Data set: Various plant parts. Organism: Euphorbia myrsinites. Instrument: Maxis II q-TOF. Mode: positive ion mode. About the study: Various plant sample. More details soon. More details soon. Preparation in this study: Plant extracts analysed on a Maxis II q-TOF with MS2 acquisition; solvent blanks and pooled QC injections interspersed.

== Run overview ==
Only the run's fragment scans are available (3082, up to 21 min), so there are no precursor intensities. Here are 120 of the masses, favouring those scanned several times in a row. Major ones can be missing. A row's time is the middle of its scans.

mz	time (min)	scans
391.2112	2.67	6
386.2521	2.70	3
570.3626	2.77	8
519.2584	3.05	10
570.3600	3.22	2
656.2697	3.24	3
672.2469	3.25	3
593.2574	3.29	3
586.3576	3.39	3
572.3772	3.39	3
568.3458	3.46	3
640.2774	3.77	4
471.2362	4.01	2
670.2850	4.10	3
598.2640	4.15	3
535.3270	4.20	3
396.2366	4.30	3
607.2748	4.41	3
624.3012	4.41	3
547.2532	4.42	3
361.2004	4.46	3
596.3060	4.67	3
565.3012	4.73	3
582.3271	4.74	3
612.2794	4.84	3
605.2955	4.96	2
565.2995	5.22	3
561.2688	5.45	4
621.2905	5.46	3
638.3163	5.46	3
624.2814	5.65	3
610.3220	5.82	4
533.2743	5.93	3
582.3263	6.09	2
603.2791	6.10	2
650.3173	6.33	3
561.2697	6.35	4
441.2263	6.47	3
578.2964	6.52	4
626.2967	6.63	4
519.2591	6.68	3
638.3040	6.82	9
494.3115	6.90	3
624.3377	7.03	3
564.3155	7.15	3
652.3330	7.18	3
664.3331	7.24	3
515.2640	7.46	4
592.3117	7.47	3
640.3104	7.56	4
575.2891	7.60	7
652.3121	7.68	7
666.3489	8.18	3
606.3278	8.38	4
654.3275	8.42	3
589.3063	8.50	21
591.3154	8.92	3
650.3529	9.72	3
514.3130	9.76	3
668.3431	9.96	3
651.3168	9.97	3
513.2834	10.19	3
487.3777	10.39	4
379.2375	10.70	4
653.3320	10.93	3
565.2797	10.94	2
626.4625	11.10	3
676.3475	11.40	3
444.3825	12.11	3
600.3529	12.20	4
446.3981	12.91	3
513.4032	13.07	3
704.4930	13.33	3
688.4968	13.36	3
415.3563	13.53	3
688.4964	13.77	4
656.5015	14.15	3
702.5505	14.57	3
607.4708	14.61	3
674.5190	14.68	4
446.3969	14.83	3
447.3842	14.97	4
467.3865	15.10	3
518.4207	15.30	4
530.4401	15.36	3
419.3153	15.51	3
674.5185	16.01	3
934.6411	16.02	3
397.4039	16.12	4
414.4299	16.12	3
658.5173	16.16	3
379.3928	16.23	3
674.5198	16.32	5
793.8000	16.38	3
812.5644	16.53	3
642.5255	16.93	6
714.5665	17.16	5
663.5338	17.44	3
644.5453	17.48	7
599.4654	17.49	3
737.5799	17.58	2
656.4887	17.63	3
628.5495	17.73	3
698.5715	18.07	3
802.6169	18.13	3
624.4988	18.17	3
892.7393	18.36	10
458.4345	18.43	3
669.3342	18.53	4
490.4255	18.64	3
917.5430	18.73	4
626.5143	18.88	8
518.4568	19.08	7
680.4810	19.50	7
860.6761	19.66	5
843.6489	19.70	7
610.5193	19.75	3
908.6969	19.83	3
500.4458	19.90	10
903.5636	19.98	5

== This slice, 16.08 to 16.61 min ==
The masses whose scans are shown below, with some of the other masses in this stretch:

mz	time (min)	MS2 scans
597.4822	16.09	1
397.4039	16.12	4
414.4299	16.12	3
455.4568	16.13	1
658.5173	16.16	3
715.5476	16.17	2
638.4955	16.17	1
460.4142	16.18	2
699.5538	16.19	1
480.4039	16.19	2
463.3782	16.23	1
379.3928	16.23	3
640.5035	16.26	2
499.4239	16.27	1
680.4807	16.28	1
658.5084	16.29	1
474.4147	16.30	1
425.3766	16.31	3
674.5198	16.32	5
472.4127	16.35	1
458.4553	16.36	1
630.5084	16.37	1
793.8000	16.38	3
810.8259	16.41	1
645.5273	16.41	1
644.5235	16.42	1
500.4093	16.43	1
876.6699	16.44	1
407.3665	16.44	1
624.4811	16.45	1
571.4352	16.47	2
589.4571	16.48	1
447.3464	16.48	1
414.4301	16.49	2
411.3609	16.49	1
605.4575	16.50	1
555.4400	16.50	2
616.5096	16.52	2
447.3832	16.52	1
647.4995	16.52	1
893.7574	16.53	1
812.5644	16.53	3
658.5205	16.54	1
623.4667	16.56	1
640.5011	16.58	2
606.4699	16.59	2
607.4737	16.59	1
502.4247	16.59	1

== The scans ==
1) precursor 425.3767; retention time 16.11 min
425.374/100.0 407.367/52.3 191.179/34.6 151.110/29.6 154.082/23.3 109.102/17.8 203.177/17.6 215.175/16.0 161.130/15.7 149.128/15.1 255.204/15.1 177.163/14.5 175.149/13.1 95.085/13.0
Ion formula C30H49O+; adduct and structure open.

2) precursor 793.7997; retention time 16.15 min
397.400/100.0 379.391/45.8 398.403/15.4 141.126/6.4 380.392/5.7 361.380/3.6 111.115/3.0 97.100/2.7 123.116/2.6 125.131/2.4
Ion formula C52H105O4+; adduct and structure open. Estimated probability 0.94. Class: Fatty Acyls.
Peaks:
- 379.391: C26H51O+
- 397.400: C26H53O2+

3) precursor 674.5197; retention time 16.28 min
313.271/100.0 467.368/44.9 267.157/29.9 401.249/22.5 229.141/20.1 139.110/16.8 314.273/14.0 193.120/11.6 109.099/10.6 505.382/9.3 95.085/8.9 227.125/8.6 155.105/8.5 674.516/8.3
Likely formula C37H68O9 ([M+NH4]+, ion C37H72NO9+). A better scan would help confirm this. Estimated probability 0.91.
Peaks:
- 95.085: C7H11+
- 139.110: C9H15O+
- 267.157: C15H23O4+
- 313.271: C19H37O3+
- 401.249: C21H37O7+
- 674.516: C37H72NO9+ (precursor)

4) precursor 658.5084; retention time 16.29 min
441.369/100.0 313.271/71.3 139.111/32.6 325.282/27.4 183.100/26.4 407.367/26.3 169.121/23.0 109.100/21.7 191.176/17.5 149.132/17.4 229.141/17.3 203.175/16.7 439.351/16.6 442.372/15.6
Fragments with one fitting formula: 109.100 C8H13+. No formula scored well. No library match.

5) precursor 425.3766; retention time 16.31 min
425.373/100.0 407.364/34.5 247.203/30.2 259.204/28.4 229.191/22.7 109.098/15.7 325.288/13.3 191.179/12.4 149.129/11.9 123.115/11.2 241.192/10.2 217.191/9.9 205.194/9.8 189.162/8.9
Ion formula C30H49O+; adduct and structure open.

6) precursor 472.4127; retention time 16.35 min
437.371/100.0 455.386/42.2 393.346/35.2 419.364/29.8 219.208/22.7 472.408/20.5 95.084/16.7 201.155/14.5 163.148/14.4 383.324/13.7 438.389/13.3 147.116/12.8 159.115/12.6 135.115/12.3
Ion formula C31H54NO2+; adduct and structure open.

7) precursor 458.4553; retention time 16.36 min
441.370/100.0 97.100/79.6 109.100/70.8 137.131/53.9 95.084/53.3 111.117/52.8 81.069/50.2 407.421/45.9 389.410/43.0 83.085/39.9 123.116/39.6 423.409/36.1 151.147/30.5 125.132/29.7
Likely formula C28H56O3 ([M+NH4]+, ion C28H60NO3+). Estimated probability 0.72.
Peaks:
- 81.069: C6H9+
- 83.085: C6H11+
- 95.084: C7H11+
- 97.100: C7H13+
- 109.100: C8H13+
- 111.117: C8H15+
- 123.116: C9H15+
- 125.132: C9H17+
- 137.131: C10H17+
- 151.147: C11H19+

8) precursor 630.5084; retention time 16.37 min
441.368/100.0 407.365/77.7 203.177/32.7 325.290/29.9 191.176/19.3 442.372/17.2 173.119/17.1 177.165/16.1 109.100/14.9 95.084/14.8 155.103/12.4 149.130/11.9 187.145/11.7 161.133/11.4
Fragments with one fitting formula: 109.100 C8H13+. No formula scored well. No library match.

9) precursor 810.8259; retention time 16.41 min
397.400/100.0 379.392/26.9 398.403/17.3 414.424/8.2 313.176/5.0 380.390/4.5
Likely formula C26H52O2 ([2M+NH4]+, ion C52H108NO4+). Estimated probability 0.91. Class: Fatty Acyls. This ion alone may not settle the call.
Peaks:
- 379.392: C26H51O+
- 397.400: C26H53O2+

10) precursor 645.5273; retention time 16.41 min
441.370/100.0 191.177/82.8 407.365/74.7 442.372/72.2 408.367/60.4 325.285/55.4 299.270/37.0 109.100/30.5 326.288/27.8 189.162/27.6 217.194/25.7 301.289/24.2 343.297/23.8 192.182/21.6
Likely formula C40H66O5 ([M+NH4]+, ion C40H70NO5+). What was isolated is the M+1 isotope of that ion. Estimated probability 0.87.

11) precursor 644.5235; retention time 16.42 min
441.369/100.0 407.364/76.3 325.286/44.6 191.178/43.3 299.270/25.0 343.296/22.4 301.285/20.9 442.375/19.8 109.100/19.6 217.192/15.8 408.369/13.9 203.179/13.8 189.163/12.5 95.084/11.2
Likely formula C40H66O5 ([M+NH4]+, ion C40H70NO5+). Estimated probability 0.99. Class: Prenol lipids.
Peaks:
- 95.084: C7H11+
- 109.100: C8H13+
- 189.163: C14H21+
- 191.178: C14H23+
- 203.179: C15H23+
- 299.270: C22H35+
- 325.286: C24H37+
- 407.364: C30H47+
- 441.369: C30H49O2+

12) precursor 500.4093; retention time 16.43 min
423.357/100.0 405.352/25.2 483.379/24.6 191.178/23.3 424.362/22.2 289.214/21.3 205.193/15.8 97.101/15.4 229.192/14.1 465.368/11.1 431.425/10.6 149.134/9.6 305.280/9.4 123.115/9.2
Likely formula C32H50O3 ([M+NH4]+, ion C32H54NO3+). Some main peaks are unassigned, so the spectrum may be mixed.

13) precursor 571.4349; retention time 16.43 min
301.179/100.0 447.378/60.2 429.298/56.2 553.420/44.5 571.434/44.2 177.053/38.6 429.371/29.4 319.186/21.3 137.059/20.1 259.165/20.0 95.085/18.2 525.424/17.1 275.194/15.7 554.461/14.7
Fragments with one fitting formula: 95.085 C7H11+. No formula scored well. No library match.

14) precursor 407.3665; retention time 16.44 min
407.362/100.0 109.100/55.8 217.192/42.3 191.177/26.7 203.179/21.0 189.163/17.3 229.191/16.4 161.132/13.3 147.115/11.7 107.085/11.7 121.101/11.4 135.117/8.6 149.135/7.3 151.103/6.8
Fragments with one fitting formula: 135.117 C10H15+, 109.100 C8H13+, 107.085 C8H11+. No formula scored well. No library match.

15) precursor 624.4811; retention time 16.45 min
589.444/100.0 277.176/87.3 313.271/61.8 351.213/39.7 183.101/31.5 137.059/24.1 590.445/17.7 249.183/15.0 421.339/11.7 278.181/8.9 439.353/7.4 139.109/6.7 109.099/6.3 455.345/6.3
Tentative composition C36H66NO7+. This ion alone may not settle the call. Estimated probability 0.50.
Peaks:
- 137.059: C8H9O2+
- 183.101: C10H15O3+
- 249.183: C16H25O2+
- 313.271: C19H37O3+
- 351.213: C20H31O5+
- 589.444: C36H61O6+ (loss of H2O + NH3)

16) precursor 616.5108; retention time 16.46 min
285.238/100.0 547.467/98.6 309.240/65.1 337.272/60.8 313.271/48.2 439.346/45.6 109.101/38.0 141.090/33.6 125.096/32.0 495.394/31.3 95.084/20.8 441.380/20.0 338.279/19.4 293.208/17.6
Tentative composition C35H70NO7+. A better scan would help confirm this.

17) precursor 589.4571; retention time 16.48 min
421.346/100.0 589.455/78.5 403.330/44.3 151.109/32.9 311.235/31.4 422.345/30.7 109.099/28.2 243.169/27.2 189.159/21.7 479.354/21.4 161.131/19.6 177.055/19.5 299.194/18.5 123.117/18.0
No formula scored well. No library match.

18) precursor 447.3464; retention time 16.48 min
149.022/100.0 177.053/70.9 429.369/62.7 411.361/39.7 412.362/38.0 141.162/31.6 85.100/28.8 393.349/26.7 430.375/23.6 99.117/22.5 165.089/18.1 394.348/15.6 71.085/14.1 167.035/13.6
Ion formula C28H47O4+; adduct and structure open.

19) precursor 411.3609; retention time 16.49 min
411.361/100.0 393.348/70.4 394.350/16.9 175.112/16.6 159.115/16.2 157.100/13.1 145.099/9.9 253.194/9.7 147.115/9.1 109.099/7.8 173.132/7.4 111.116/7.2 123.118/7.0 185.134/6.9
Ion formula C29H47O+; adduct and structure open. A better scan would help confirm this. Estimated probability 0.94.
Peaks:
- 111.116: C8H15+
- 157.100: C12H13+
- 173.132: C13H17+
- 175.112: C12H15O+
- 253.194: C19H25+
- 393.348: C29H45+ (loss of H2O)
- 411.361: C29H47O+ (precursor)
Candidates for C29H46O [M+H]+, with the chance of each:
- CC1(C)CCC2CCC3(C)C(=CCC4C5(C)CCC(=O)C(C)(C)C5CCC43C)C2C1 0.17
- CC1CCC2(C)CCC3(C)C(=CCC4C5(C)CCC(=O)C(C)C5CCC43C)C2C1C 0.04
- not listed 0.79

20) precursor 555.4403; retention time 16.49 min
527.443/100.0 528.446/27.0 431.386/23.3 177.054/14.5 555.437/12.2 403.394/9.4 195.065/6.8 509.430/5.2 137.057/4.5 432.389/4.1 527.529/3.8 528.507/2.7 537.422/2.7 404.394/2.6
Losses from the precursor: CO to 527.443. Candidate ion formulas, none certain: C36H59O4+, score 0.63. If right, neutral C36H58O4, [M+H]+. Under C36H59O4+: fragments: 527.443 C35H59O3+, 509.430 C35H57O2+, 431.386 C29H51O2+, 403.394 C28H51O+, 195.065 C10H11O4+, 177.054 C10H9O3+. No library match.

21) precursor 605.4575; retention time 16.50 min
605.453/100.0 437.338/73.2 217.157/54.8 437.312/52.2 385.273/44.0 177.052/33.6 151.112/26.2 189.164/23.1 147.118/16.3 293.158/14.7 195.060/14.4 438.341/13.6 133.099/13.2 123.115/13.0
Tentative composition C40H61O4+.

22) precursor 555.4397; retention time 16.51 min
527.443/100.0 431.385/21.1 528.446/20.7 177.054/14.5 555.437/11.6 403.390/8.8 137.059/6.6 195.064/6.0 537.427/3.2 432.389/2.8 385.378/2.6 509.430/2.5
Formula C36H58O4 ([M+H]+), rings plus double bonds: 8. No structure assigned.
Peaks:
- 137.059: C8H9O2+
- 177.054: C10H9O3+
- 195.064: C10H11O4+
- 403.390: C28H51O+
- 431.385: C29H51O2+
- 527.443: C35H59O3+ (loss of CO)
- 555.437: C36H59O4+ (precursor)

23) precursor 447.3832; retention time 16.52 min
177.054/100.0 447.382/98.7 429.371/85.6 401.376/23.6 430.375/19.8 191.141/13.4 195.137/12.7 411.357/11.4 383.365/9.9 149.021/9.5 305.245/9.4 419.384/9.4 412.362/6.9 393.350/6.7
Ion formula C29H51O3+; adduct and structure open. Estimated probability 1.00.
Peaks:
- 191.141: C13H19O+
- 195.137: C12H19O2+
- 305.245: C20H33O2+
- 383.365: C28H47+ (loss of CH2O2 + H2O)
- 393.350: C29H45+ (loss of 3 H2O)
- 401.376: C28H49O+ (loss of CH2O2)
- 419.384: C28H51O2+ (loss of CO)
- 429.371: C29H49O2+ (loss of H2O)
- 447.382: C29H51O3+ (precursor)

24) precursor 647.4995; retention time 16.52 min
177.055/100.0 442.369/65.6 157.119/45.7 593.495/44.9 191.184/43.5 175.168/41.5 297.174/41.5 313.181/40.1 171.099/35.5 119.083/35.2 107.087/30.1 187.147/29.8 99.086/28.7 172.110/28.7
No formula scored well. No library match.

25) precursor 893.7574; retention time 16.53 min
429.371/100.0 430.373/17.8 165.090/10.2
Ion formula C58H101O6+; adduct and structure open. Estimated probability 0.97.
Peaks:
- 165.090: C10H13O2+
- 429.371: C29H49O2+

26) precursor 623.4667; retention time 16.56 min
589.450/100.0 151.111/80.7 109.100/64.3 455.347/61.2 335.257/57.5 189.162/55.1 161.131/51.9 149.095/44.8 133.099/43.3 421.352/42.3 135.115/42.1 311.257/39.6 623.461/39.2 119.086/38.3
Tentative composition C40H63O5+. A better scan would help confirm this.

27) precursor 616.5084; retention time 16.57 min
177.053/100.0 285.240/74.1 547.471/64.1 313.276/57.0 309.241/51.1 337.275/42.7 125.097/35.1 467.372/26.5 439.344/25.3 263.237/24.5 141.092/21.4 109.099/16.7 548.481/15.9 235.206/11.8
No formula scored well. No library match.

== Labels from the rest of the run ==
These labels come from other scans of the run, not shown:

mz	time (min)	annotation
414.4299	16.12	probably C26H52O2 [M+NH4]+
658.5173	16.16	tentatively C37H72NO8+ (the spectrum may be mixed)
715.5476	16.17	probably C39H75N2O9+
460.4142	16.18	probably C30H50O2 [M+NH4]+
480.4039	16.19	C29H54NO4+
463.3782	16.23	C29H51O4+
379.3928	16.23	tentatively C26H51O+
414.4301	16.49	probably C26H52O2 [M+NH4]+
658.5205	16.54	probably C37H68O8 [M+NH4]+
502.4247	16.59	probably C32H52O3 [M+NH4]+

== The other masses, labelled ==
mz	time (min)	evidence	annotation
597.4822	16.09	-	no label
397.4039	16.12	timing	probably [M+H]+ of the molecule that gives 414.4299 (C26H52O2)
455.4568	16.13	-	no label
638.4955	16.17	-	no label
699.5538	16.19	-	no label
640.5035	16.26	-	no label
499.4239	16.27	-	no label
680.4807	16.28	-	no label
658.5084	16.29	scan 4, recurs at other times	no label (perhaps background, or a peak's tail)
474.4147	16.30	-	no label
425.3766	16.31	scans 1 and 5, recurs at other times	probably C30H49O+ (perhaps background, or a peak's tail)
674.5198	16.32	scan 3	probably C37H68O9 [M+NH4]+
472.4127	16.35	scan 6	probably C31H54NO2+
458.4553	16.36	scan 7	probably C28H56O3 [M+NH4]+
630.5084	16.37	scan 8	no label
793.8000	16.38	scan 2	C52H105O4+
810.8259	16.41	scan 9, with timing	probably [2M+NH4]+ of the molecule that gives 414.4301 (C26H52O2)
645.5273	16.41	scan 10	perhaps an isotope peak of C40H70NO5+
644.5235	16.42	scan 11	probably C40H66O5 [M+NH4]+
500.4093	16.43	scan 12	probably C32H50O3 [M+NH4]+ (the spectrum may be mixed)
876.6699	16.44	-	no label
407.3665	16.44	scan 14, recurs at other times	no label (perhaps background, or a peak's tail)
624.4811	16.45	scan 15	tentatively C36H66NO7+
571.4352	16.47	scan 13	no label
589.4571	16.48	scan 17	no label
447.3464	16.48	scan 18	probably C28H47O4+
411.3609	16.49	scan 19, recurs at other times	probably C29H47O+ (perhaps background, or a peak's tail)
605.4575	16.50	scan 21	tentatively C40H61O4+
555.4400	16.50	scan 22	probably C36H58O4 [M+H]+
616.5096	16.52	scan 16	tentatively C35H70NO7+
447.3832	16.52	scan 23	C29H51O3+
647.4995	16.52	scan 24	no label
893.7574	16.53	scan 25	C58H101O6+
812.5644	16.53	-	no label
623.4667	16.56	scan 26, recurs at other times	tentatively C40H63O5+ (perhaps background, or a peak's tail)
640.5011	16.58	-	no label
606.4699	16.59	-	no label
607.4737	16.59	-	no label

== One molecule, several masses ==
- At 16.12 min, 2 masses probably come from one molecule, C26H52O2: 414.4299 [M+NH4]+ and 397.4039 [M+H]+.
- At 16.49 min, 2 masses probably come from one molecule, C26H52O2: 414.4301 [M+NH4]+ and 810.8259 [2M+NH4]+.